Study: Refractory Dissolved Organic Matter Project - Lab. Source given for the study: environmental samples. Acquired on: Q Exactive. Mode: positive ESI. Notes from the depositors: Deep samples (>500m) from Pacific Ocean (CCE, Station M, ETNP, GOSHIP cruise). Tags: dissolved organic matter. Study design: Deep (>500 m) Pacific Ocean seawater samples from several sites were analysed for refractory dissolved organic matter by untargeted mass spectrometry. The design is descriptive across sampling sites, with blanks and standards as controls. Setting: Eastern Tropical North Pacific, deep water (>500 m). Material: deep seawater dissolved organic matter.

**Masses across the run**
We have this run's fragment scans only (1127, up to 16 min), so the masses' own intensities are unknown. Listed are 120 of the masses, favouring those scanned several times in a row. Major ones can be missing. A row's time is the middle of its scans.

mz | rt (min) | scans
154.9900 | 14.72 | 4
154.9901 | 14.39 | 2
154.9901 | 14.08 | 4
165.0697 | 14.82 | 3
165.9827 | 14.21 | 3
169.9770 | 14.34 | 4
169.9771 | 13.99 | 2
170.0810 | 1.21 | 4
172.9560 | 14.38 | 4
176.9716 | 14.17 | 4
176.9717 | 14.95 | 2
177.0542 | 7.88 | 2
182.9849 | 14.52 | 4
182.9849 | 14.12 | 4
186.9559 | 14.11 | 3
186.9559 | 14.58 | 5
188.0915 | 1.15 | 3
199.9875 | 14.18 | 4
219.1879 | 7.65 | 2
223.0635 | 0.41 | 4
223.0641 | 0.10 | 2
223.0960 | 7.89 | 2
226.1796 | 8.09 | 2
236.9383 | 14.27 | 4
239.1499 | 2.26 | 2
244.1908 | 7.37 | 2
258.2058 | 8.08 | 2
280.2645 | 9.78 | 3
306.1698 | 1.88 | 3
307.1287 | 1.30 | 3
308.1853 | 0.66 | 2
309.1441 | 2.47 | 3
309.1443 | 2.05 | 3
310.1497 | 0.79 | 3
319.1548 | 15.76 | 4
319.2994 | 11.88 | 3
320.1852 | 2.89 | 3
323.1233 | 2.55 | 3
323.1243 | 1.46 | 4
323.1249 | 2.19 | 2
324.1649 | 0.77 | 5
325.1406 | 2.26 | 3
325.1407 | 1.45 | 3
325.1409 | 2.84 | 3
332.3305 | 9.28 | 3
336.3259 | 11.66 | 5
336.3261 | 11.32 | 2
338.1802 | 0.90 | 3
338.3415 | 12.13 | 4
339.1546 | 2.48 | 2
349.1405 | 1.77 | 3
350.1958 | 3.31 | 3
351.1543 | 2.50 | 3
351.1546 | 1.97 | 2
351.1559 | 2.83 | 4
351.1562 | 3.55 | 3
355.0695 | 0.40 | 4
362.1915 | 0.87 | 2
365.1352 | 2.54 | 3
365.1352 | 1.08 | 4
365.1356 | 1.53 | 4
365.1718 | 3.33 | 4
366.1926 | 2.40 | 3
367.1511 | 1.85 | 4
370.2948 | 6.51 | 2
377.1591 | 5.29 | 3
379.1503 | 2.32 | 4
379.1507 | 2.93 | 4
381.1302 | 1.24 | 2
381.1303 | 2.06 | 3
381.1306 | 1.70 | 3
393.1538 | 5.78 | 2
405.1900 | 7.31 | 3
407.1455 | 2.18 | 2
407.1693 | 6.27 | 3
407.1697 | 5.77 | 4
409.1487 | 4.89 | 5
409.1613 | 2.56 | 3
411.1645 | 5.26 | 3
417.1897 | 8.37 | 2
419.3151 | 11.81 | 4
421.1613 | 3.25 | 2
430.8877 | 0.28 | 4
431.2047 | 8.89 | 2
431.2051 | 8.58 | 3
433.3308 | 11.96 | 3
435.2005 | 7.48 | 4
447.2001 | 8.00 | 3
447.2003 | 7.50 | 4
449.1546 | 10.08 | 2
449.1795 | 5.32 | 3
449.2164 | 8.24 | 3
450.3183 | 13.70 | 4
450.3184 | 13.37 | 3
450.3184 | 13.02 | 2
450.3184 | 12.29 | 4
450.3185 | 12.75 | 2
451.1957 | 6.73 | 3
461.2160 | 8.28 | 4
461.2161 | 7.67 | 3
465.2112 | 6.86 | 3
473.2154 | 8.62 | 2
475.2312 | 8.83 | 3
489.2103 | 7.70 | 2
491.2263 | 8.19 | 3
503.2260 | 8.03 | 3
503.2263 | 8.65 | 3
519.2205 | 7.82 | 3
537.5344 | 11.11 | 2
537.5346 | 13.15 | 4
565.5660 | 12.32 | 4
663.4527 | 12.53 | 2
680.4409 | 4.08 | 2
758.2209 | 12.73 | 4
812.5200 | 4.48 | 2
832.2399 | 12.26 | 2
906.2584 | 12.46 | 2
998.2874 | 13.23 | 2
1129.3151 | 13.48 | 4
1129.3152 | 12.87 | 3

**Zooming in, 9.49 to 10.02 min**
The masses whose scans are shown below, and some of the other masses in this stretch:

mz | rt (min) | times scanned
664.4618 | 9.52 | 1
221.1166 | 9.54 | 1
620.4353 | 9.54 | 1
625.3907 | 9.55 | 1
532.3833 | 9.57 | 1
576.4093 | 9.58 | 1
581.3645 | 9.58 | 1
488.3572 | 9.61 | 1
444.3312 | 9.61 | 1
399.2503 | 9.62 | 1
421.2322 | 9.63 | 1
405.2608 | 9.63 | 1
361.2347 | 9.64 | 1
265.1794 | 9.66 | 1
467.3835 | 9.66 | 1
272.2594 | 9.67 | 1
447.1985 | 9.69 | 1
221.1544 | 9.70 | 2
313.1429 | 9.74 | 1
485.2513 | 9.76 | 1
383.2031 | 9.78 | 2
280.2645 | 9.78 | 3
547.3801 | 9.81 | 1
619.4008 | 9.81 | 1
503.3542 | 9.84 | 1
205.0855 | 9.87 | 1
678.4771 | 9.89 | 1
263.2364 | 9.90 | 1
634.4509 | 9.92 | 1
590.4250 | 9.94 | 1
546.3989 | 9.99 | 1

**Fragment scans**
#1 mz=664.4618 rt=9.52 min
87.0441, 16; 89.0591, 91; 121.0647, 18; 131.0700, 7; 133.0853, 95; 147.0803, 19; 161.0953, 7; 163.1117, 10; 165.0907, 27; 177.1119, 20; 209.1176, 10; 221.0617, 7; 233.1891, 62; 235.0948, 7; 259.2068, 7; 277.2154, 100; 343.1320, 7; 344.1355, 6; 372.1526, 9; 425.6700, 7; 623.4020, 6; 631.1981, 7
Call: [M+NH4]+ of C34H62O11; a weak lead is Oxtoxynol-10, CC(C)(C)CC(C)(C)c1ccc(OCCOCCOCCOCCOCCOCCOCCOCCOCCOCCO)cc1 or something close to it. (p = 0.51).
Peak assignments:
  87.0441 C4H7O2+
  89.0591 C4H9O2+
  121.0647 C8H9O+
  131.0700 C6H11O3+
  133.0853 C6H13O3+
  147.0803 C10H11O+
  161.0953 C11H13O+
  163.1117 C11H15O+
  165.0907 C10H13O2+
  177.1119 C8H17O4+
  233.1891 C16H25O+
  235.0948 C13H15O4+
  277.2154 C18H29O2+
Structure candidates for C34H62O11 [M+NH4]+, most likely first:
  0.39 Oxtoxynol-10, CC(C)(C)CC(C)(C)c1ccc(OCCOCCOCCOCCOCCOCCOCCOCCOCCOCCO)cc1
  0.06 CCCCCCCCc1ccc(OCCOCCOCCOCCOCCOCCOCCOCCOCCOCCO)cc1
  0.04 CCCCCC(C)(C)c1ccc(OCCOCCOCCOCCOCCOCCOCCOCCOCCOCCO)cc1
  0.51 none of these

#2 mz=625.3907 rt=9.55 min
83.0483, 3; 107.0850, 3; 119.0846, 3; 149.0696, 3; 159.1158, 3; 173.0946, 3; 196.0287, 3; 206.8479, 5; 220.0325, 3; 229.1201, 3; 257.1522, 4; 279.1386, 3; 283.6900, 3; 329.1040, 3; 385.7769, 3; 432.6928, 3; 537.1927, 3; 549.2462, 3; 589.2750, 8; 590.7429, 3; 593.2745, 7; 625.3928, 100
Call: Composition C32H58NaO10+; not identified further. Another ion of the same compound would help confirm this.

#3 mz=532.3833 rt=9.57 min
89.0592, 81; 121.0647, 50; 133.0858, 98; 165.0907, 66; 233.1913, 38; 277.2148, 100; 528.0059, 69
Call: Likely CC(C)(C)CC(C)(C)c1ccc(OCCOCCOCCOCCOCCOCCOCCO)cc1 (C28H50O8, [M+NH4]+). (p = 0.75). Likely class: Benzene and substituted derivatives.
Peak assignments:
  121.0647 C8H9O+
  165.0907 C10H13O2+
  277.2148 C18H29O2+ (*CCOCCOc1ccc(C(C)(C)CC(C)(C)C)cc1)
Structure candidates for C28H50O8 [M+NH4]+, most likely first:
  0.75 CC(C)(C)CC(C)(C)c1ccc(OCCOCCOCCOCCOCCOCCOCCO)cc1
  0.25 none of these

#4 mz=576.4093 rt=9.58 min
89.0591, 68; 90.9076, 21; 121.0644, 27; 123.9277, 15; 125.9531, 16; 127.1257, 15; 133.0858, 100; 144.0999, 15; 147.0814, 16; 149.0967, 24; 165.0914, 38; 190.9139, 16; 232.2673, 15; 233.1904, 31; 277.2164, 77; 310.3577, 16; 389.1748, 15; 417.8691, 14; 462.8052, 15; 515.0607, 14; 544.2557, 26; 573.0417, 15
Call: Best ion formula, uncertain: C30H58NO9+.

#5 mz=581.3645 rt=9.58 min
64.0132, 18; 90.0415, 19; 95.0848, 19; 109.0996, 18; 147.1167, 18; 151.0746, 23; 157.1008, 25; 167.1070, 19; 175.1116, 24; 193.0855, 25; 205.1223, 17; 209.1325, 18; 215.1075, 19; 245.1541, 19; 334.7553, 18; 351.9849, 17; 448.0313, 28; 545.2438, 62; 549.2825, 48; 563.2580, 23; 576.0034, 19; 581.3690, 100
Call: Best ion formula, uncertain: C30H54NaO9+. Another ion of the same compound would help confirm this.

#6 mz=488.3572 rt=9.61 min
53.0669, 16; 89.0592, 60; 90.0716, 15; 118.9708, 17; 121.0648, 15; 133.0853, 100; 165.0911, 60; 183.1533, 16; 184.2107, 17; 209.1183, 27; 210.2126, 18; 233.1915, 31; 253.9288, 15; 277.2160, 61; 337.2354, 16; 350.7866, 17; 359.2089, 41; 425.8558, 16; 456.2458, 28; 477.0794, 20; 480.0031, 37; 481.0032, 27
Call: Composition C26H50NO7+; not identified further.

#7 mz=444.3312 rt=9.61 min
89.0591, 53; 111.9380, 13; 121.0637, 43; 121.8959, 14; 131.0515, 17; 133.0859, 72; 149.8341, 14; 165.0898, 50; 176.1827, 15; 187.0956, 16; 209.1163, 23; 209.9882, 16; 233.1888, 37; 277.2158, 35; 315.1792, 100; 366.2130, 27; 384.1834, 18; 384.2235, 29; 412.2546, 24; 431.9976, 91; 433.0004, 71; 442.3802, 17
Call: Composition C24H46NO6+; not identified further.

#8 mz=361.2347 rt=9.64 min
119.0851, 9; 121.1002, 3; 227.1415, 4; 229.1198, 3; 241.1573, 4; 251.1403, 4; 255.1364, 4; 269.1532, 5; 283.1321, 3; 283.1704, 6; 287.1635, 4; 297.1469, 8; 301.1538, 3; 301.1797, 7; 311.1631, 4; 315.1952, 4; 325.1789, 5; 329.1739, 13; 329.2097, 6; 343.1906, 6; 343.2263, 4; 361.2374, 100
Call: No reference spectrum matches. Formula: undetermined. Small ions: 121.1002 C9H13+, 119.0851 C9H11+.

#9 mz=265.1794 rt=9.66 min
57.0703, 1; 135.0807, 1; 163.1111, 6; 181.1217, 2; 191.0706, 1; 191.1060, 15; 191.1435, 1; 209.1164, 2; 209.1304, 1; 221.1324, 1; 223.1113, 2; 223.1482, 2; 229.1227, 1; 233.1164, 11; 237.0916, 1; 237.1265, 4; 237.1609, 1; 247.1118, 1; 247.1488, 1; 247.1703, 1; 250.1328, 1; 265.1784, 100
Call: Best ion formula, uncertain: C16H25O3+. (p = 0.79).
Peak assignments:
  57.0703 C4H9+
  135.0807 C9H11O+
  163.1111 C11H15O+
  181.1217 C11H17O2+
  191.1060 C12H15O2+
  209.1164 C12H17O3+
  265.1784 C16H25O3+ precursor

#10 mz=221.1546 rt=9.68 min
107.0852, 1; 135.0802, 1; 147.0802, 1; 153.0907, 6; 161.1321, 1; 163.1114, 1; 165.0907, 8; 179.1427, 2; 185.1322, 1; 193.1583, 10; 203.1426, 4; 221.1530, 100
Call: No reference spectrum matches. Formula: undetermined. Losses from the precursor: H2O to 203.1426, CO to 193.1583, C4H8 to 165.0907, C5H8 to 153.0907. Small ions: 165.0907 C10H13O2+, 163.1114 C11H15O+, 161.1321 C12H17+, 153.0907 C9H13O2+, 135.0802 C9H11O+, 107.0852 C8H11+.

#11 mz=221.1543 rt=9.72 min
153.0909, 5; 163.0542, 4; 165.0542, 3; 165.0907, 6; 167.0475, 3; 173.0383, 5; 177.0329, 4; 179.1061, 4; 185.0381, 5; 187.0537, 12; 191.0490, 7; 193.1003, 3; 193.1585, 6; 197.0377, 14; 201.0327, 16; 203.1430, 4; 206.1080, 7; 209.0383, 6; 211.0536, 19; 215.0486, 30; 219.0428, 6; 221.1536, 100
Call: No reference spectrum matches. Formula: undetermined. Losses from the precursor: CO to 193.1585, C3H6 to 179.1061, C4H8 to 165.0907, C5H8 to 153.0909. Small ions: 165.0907 C10H13O2+, 153.0909 C9H13O2+.

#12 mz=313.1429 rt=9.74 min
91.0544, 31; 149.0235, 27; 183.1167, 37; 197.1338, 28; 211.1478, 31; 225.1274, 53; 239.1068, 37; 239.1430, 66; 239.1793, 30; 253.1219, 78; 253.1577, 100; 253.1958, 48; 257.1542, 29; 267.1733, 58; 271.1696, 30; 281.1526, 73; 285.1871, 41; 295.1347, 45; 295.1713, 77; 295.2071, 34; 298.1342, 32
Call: Composition C19H21O4+; not identified further.

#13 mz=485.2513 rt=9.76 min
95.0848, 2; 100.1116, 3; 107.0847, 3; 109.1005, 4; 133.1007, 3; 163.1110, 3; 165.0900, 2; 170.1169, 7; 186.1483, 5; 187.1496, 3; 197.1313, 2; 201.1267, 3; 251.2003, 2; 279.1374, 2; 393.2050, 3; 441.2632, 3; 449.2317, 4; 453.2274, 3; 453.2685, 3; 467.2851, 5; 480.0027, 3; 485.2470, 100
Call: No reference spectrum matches. Formula: undetermined. Small ions: 170.1169 C9H16NO2+, 163.1110 C11H15O+, 133.1007 C10H13+, 109.1005 C8H13+, 107.0847 C8H11+, 100.1116 C6H14N+, 95.0848 C7H11+.

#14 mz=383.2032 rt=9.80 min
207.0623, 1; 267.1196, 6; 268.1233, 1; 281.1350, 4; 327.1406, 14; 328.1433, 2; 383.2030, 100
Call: Likely Tributyl citrate, CCCCOC(=O)CC(O)(CC(=O)OCCCC)C(=O)OCCCC (C18H32O7, [M+Na]+). (p = 0.86). Likely class: Carboxylic acids and derivatives.
Peak assignments:
  207.0623 C9H12NaO4+
  267.1196 C12H20NaO5+
  281.1350 C13H22NaO5+
  327.1406 C14H24NaO7+
  383.2030 C18H32NaO7+ precursor
Structure candidates for C18H32O7 [M+Na]+, most likely first:
  0.86 Tributyl citrate, CCCCOC(=O)CC(O)(CC(=O)OCCCC)C(=O)OCCCC
  0.06 tris(2-methylpropyl) 2-hydroxypropane-1,2,3-tricarboxylate, CC(C)COC(=O)CC(O)(CC(=O)OCC(C)C)C(=O)OCC(C)C
  0.08 none of these

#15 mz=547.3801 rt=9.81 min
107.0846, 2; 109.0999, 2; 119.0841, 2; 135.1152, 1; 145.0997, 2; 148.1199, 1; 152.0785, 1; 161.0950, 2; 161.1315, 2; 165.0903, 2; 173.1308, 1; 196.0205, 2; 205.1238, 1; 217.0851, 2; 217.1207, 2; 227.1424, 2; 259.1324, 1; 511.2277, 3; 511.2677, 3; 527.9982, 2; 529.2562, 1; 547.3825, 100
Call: Ion C27H56NaO9+, likely [M+Na]+ of C27H56O9; structure open. (p = 0.86). Likely class: Organooxygen compounds. Another ion of the same compound would help confirm this.
Peak assignments:
  107.0846 C8H11+
  109.0999 C8H13+
  119.0841 C9H11+
  145.0997 C11H13+
  161.0950 C11H13O+
  161.1315 C12H17+
  165.0903 C10H13O2+
  173.1308 C13H17+
  217.1207 C14H17O2+
  227.1424 C16H19O+
  547.3825 C27H56NaO9+ precursor

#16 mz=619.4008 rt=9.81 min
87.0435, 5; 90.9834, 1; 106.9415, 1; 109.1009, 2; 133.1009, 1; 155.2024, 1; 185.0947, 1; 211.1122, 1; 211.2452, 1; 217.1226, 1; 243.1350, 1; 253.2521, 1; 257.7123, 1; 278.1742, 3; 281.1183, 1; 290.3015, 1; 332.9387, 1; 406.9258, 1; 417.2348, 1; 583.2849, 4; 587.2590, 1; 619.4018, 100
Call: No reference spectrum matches. Formula: undetermined. Small ions: 133.1009 C10H13+, 109.1009 C8H13+, 87.0435 C4H7O2+.

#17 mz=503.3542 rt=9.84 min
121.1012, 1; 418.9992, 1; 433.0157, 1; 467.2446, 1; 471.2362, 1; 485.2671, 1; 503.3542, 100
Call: Composition C25H52NaO8+; not identified further. Another ion of the same compound would help confirm this.

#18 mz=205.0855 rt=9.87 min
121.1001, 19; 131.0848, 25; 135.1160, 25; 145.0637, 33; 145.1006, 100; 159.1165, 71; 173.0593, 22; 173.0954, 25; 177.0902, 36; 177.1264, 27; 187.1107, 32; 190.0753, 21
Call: Best ion formula, uncertain: C12H13O3+. (p = 0.86).
Peak assignments:
  121.1001 C9H13+
  131.0848 C10H11+
  145.0637 C10H9O+
  173.0593 C11H9O2+
  177.0902 C11H13O2+

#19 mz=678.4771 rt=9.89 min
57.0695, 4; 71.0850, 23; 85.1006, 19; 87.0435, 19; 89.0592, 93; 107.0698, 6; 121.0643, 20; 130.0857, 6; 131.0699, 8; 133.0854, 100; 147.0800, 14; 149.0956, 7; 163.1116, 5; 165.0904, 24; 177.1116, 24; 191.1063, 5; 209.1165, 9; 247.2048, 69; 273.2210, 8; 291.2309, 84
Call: Composition C35H68NO11+; not identified further. (p = 0.99). Likely class: Phenol ethers.
Peak assignments:
  57.0695 C4H9+
  71.0850 C5H11+
  85.1006 C6H13+
  87.0435 C4H7O2+
  89.0592 C4H9O2+
  107.0698 C4H11O3+
  121.0643 C8H9O+
  131.0699 C6H11O3+
  133.0854 C6H13O3+
  147.0800 C10H11O+
  149.0956 C10H13O+
  163.1116 C11H15O+
  165.0904 C10H13O2+
  177.1116 C8H17O4+
  191.1063 C12H15O2+
  209.1165 C12H17O3+
  247.2048 C17H27O+
  273.2210 C19H29O+
  291.2309 C19H31O2+

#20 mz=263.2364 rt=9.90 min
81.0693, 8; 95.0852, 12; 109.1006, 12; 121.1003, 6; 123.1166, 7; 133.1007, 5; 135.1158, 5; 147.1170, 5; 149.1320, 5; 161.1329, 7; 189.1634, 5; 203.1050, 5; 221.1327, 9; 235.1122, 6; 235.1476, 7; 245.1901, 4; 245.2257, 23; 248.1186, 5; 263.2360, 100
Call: A weak lead: FA 18:2, C18H32O2, [M+H-H2O]+. (p = 0.63).
Peak assignments:
  81.0693 C6H9+
  95.0852 C7H11+
  109.1006 C8H13+
  121.1003 C9H13+
  123.1166 C9H15+
  133.1007 C10H13+
  135.1158 C10H15+
  147.1170 C11H15+
  149.1320 C11H17+
  189.1634 C14H21+
  245.2257 C18H29+
  263.2360 C18H31O+ precursor

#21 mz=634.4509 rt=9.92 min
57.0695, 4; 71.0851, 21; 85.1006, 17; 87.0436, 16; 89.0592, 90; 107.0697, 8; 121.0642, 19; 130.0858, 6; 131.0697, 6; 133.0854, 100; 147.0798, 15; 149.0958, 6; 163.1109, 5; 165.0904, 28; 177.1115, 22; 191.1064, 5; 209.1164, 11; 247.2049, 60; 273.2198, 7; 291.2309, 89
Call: Composition C33H64NO10+; not identified further. (p = 1.00).
Peak assignments:
  57.0695 C4H9+
  71.0851 C5H11+
  85.1006 C6H13+
  87.0436 C4H7O2+
  89.0592 C4H9O2+
  107.0697 C4H11O3+
  121.0642 C8H9O+
  131.0697 C6H11O3+
  133.0854 C6H13O3+
  147.0798 C10H11O+
  149.0958 C10H13O+
  163.1109 C11H15O+
  165.0904 C10H13O2+
  177.1115 C8H17O4+
  191.1064 C12H15O2+
  209.1164 C12H17O3+
  247.2049 C17H27O+
  273.2198 C19H29O+
  291.2309 C19H31O2+

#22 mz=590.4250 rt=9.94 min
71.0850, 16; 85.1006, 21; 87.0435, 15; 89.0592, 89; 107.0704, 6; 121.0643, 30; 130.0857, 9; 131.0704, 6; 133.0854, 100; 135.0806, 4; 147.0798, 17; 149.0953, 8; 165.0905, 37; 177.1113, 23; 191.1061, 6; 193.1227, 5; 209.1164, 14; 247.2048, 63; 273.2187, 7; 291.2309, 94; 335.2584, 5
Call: [M+NH4]+ of C31H56O9; a weak lead is CCCCCCCCCc1ccc(OCCOCCOCCOCCOCCOCCOCCOCCO)cc1 or something close to it. (p = 0.52). Likely class: Phenol ethers.
Peak assignments:
  71.0850 C5H11+
  85.1006 C6H13+
  87.0435 C4H7O2+
  107.0704 C4H11O3+
  121.0643 C8H9O+
  131.0704 C6H11O3+
  135.0806 C9H11O+
  147.0798 C10H11O+
  149.0953 C10H13O+
  165.0905 C10H13O2+
  191.1061 C12H15O2+
  209.1164 C12H17O3+
  247.2048 C17H27O+
  291.2309 C19H31O2+
Structure candidates for C31H56O9 [M+NH4]+, most likely first:
  0.30 CCCCCCCCCc1ccc(OCCOCCOCCOCCOCCOCCOCCOCCO)cc1
  0.20 CCCCCCC(C)(C)c1ccc(OCCOCCOCCOCCOCCOCCOCCOCCO)cc1
  0.50 none of these

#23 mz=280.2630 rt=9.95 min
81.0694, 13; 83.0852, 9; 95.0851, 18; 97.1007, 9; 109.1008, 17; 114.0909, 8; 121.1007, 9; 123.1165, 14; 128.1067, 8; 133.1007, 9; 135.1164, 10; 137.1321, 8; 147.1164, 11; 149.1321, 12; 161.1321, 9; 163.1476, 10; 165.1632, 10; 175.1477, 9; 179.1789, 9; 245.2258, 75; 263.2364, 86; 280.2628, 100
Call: Composition C18H34NO+; not identified further. (p = 0.97).
Peak assignments:
  81.0694 C6H9+
  83.0852 C6H11+
  95.0851 C7H11+
  97.1007 C7H13+
  109.1008 C8H13+
  114.0909 C6H12NO+
  121.1007 C9H13+
  123.1165 C9H15+
  128.1067 C7H14NO+
  133.1007 C10H13+
  135.1164 C10H15+
  137.1321 C10H17+
  147.1164 C11H15+
  149.1321 C11H17+
  163.1476 C12H19+
  165.1632 C12H21+
  179.1789 C13H23+
  245.2258 C18H29+
  263.2364 C18H31O+
  280.2628 C18H34NO+ precursor

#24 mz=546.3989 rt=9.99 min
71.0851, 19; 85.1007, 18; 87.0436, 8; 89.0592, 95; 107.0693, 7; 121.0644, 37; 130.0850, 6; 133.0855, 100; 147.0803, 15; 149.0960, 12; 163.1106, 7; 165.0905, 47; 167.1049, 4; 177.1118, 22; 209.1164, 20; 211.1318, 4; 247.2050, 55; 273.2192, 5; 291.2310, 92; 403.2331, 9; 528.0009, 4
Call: [M+NH4]+ of C29H52O8; a weak lead is CCCCCCCCCc1ccc(OCCOCCOCCOCCOCCOCCOCCO)cc1 or something close to it. (p = 0.52). Likely class: Benzene and substituted derivatives.
Peak assignments:
  71.0851 C5H11+
  85.1007 C6H13+
  87.0436 C4H7O2+
  107.0693 C4H11O3+
  121.0644 C8H9O+
  147.0803 C10H11O+
  149.0960 C10H13O+
  163.1106 C11H15O+
  165.0905 C10H13O2+
  209.1164 C12H17O3+
  211.1318 C12H19O3+
  247.2050 C17H27O+
  273.2192 C19H29O+
  291.2310 C19H31O2+
Structure candidates for C29H52O8 [M+NH4]+, most likely first:
  0.22 CCCCCCCCCc1ccc(OCCOCCOCCOCCOCCOCCOCCO)cc1
  0.18 CCCCCCC(C)(C)c1ccc(OCCOCCOCCOCCOCCOCCOCCO)cc1
  0.60 none of these

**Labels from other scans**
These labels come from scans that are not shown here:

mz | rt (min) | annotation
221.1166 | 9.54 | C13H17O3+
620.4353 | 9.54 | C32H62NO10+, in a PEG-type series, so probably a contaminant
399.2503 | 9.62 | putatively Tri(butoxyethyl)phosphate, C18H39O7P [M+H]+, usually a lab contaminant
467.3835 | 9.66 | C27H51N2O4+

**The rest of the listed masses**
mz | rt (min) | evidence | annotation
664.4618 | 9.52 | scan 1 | tentatively Oxtoxynol-10 or an isomer, C34H62O11 [M+NH4]+, usually a lab contaminant
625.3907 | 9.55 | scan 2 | probably C32H58NaO10+
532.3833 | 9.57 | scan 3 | likely CC(C)(C)CC(C)(C)c1ccc(OCCOCCOCCOCCOCCOCCOCCO)cc1, C28H50O8 [M+NH4]+, usually a lab contaminant
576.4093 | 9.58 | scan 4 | tentatively C30H58NO9+, in a PEG-type series, so probably a contaminant
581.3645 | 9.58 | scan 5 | tentatively C30H54NaO9+
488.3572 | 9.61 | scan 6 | probably C26H50NO7+, in a PEG-type series, so probably a contaminant
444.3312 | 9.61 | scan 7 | probably C24H46NO6+, in a PEG-type series, so probably a contaminant
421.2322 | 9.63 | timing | probably [M+Na]+ of the molecule that gives 399.2503 (putatively Tri(butoxyethyl)phosphate), usually a lab contaminant
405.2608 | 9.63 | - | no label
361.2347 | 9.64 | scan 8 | no label
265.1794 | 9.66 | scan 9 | tentatively C16H25O3+
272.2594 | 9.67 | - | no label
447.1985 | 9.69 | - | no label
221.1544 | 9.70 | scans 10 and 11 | no label
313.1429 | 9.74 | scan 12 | probably C19H21O4+
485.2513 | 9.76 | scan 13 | no label
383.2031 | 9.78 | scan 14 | likely Tributyl citrate, C18H32O7 [M+Na]+, usually a lab contaminant
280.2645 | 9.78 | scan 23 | C18H34NO+
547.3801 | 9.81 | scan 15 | probably C27H56O9 [M+Na]+
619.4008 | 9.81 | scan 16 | no label
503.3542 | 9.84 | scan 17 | probably C25H52NaO8+
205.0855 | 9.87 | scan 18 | tentatively C12H13O3+
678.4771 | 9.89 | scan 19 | C35H68NO11+
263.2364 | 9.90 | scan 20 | tentatively FA 18:2, C18H32O2 [M+H-H2O]+
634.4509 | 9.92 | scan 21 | C33H64NO10+
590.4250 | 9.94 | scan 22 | tentatively CCCCCCCCCc1ccc(OCCOCCOCCOCCOCCOCCOCCOCCO)cc1 or an isomer, C31H56O9 [M+NH4]+, usually a lab contaminant
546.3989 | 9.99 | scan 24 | tentatively CCCCCCCCCc1ccc(OCCOCCOCCOCCOCCOCCOCCO)cc1 or an isomer, C29H52O8 [M+NH4]+, usually a lab contaminant

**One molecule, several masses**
- At 9.62 min, 2 masses probably come from one molecule, putatively Tri(butoxyethyl)phosphate (C18H39O7P), usually a lab contaminant: 399.2503 [M+H]+ and 421.2322 [M+Na]+.